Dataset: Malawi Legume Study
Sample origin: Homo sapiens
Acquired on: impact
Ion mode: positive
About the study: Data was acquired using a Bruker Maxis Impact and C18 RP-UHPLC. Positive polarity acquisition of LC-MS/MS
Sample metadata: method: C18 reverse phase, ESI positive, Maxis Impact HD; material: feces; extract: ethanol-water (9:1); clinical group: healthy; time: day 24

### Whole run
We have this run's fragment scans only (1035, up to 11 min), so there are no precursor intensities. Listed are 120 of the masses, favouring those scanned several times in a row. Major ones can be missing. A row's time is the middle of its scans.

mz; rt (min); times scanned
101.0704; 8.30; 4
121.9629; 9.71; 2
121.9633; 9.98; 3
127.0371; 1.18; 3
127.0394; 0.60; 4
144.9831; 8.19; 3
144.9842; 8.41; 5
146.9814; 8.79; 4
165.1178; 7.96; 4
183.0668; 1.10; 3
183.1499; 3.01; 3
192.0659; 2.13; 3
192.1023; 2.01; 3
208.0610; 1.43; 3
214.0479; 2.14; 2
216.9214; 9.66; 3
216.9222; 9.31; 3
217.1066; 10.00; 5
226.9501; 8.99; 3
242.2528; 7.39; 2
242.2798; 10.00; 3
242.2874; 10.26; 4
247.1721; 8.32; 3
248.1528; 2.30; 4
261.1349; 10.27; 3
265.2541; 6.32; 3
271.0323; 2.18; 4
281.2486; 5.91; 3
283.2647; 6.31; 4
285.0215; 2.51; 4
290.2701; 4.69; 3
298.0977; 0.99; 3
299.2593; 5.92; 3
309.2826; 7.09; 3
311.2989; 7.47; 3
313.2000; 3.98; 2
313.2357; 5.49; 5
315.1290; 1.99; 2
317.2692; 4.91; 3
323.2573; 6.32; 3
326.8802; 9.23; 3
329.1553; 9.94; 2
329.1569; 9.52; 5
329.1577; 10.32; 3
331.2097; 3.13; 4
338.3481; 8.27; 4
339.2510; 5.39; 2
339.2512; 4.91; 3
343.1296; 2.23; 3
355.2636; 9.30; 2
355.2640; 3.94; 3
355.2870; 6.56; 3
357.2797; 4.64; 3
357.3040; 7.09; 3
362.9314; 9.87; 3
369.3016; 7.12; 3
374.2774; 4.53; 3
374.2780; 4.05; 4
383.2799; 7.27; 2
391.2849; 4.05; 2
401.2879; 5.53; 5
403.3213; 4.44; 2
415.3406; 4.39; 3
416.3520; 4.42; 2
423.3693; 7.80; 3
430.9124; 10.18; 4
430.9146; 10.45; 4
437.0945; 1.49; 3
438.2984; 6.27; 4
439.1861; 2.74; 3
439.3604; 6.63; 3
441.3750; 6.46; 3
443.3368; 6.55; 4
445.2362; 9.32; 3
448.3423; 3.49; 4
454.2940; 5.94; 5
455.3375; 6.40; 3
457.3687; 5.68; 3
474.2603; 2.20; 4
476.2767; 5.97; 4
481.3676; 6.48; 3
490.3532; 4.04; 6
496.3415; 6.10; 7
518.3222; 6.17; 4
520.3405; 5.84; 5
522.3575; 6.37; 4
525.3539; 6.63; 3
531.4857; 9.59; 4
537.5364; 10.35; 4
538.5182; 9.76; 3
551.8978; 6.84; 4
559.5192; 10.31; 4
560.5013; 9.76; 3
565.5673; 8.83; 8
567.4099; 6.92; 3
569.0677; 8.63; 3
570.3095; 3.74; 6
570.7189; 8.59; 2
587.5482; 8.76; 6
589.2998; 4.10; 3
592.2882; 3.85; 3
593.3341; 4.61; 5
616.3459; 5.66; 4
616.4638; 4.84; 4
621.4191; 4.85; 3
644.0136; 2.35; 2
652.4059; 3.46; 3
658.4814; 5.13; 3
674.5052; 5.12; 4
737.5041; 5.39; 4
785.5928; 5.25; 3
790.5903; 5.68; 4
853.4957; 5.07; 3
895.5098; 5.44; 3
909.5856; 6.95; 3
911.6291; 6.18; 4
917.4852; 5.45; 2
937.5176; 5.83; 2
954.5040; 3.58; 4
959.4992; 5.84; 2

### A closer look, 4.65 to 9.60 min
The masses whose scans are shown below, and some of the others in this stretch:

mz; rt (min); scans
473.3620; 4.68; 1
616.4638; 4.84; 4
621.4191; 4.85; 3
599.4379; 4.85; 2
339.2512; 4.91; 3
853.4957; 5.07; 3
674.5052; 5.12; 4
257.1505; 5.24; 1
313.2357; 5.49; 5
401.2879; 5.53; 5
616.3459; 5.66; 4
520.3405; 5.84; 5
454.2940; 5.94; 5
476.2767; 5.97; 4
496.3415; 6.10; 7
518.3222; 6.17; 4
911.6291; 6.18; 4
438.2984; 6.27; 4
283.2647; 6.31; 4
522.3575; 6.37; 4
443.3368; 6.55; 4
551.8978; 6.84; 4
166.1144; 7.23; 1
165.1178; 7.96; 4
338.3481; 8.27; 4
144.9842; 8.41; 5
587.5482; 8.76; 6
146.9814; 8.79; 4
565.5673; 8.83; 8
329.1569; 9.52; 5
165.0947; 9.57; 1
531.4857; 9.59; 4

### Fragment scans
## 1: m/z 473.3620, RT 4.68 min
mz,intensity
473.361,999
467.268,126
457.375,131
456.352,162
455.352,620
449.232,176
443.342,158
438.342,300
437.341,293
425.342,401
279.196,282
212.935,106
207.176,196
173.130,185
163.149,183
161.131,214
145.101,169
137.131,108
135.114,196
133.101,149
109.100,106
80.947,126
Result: The ion is C30H49O4+.

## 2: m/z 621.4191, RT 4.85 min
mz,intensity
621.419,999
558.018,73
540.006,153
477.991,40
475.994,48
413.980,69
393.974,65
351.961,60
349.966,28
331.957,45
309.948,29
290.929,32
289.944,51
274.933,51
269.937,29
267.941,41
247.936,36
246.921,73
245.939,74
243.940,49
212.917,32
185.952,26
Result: The ion is C30H62NaO11+. Another ion of the same compound would help confirm this.

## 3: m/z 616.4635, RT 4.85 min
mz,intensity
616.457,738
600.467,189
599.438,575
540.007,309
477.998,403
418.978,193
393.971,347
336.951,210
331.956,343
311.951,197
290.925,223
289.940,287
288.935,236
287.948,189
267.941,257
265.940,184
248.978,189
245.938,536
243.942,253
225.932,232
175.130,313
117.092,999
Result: Neutral losses: NH3 to 599.438. Fragments with one fitting formula: 117.092 C6H13O2+.

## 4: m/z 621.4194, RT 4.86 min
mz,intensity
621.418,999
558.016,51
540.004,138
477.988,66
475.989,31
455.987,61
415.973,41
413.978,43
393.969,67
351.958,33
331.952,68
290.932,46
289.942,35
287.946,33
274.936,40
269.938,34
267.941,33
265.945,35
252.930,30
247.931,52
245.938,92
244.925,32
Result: The ion is C30H62NaO11+. Another ion of the same compound would help confirm this.

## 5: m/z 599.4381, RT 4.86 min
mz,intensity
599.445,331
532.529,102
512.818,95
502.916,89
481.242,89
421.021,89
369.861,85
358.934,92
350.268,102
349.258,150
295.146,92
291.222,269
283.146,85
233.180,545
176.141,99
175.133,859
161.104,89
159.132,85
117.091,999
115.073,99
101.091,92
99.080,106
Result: Tentatively PPG (10), CC(O)COC(C)COC(C)COC(C)COC(C)COC(C)COC(C)COC(C)COC(C)COC(C)CO (C30H62O11, [M+H]+). Likely class: Organooxygen compounds.
Chance of each structure for C30H62O11 [M+H]+: PPG (10), CC(O)COC(C)COC(C)COC(C)COC(C)COC(C)COC(C)COC(C)COC(C)COC(C)CO, p=0.62; CC(O)COC(C)COC(C)COC(C)COC(C)COCC(C)OCC(C)OCC(C)OCC(C)OCC(C)O, p=0.17; not listed, p=0.21
Fragment ions: 99.080 = C6H11O+; 117.091 = C6H13O2+; 175.133 = C9H19O3+; 349.258 = C18H37O6+

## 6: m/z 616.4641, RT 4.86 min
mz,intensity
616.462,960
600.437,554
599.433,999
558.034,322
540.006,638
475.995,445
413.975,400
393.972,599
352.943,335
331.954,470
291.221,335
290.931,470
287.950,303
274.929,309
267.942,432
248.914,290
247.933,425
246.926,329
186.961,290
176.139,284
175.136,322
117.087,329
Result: Appears at about the same time as scan 5, and the two masses fit one molecule, C30H62O11, as [M+H]+ there and [M+NH4]+ here. So this ion is probably C30H66NO11+.

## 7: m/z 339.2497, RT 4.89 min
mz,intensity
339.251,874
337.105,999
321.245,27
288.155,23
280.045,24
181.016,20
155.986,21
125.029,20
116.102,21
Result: Best ion formula, uncertain: C18H36NaO4+. This scan alone may not settle the call.

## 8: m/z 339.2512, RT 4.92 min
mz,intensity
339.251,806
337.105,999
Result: Best ion formula, uncertain: C18H36NaO4+. This scan alone may not settle the call.

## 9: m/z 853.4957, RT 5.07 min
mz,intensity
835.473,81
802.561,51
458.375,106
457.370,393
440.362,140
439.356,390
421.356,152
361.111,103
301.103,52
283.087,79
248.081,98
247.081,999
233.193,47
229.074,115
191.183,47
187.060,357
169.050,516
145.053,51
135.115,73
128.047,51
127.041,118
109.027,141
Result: C45H73O15+; most likely C45H72O15 as [M+H]+. No structure assigned. Likely class: Steroids and steroid derivatives.
Fragment ions: 109.027 = C6H5O2+; 169.050 = C8H9O4+; 187.060 = C8H11O5+; 247.081 = C10H15O7+; 301.103 = C24H13+; 361.111 = C15H21O10+; 421.356 = C23H49O6+; 439.356 = C30H47O2+; 457.370 = C30H49O3+

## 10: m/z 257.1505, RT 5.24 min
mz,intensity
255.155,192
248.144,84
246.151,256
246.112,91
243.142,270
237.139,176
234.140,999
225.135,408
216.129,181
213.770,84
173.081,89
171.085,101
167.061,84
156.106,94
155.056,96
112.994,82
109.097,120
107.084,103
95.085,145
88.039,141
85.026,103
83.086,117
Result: Fragments with one fitting formula: 95.085 C7H11+, 88.039 C3H6NO2+, 83.086 C6H11+.

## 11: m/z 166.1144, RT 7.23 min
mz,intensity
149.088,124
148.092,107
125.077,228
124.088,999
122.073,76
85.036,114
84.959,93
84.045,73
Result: Neutral losses: NH3 to 149.088.

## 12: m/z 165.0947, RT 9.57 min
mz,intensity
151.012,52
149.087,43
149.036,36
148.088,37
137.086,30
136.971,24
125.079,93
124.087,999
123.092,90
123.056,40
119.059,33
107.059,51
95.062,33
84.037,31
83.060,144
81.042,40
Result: No confident match or formula.

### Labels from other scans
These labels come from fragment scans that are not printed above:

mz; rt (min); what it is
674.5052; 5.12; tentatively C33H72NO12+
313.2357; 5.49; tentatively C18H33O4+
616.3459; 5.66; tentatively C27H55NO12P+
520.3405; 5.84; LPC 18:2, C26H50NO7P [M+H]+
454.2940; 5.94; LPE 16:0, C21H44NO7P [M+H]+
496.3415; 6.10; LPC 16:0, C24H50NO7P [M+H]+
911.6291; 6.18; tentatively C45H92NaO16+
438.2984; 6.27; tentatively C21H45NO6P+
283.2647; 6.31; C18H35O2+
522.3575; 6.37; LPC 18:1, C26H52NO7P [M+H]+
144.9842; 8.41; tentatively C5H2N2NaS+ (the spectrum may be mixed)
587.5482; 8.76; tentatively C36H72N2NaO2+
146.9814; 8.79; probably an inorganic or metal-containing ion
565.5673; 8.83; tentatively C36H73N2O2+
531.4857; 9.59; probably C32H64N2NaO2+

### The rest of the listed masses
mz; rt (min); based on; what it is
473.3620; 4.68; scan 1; probably C30H49O4+
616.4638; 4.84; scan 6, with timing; probably [M+NH4]+ of the molecule that gives 599.4379 (tentatively PPG (10)), usually a lab contaminant
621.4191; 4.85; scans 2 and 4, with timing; probably [M+Na]+ of the molecule that gives 599.4379 (tentatively PPG (10)), usually a lab contaminant
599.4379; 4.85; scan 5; tentatively PPG (10), C30H62O11 [M+H]+, usually a lab contaminant
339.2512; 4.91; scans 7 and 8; tentatively C18H36NaO4+
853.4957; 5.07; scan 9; probably C45H72O15 [M+H]+
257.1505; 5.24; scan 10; not assigned
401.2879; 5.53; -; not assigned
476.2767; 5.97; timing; probably [M+Na]+ of the molecule that gives 454.2940 (LPE 16:0)
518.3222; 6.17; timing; probably [M+Na]+ of the molecule that gives 496.3415 (LPC 16:0)
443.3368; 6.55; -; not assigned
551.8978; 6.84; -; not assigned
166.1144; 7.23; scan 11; not assigned
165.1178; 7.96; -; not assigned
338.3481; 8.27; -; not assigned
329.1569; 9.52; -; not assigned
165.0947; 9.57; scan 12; not assigned

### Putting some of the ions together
- At 4.85 min, 3 masses probably come from one molecule, tentatively PPG (10) (C30H62O11), usually a lab contaminant: 599.4379 [M+H]+, 621.4191 [M+Na]+ and 616.4638 [M+NH4]+.
- At 5.94 min, 2 masses probably come from one molecule, LPE 16:0 (C21H44NO7P): 454.2940 [M+H]+ and 476.2767 [M+Na]+.
- At 6.10 min, 2 masses probably come from one molecule, LPC 16:0 (C24H50NO7P): 496.3415 [M+H]+ and 518.3222 [M+Na]+.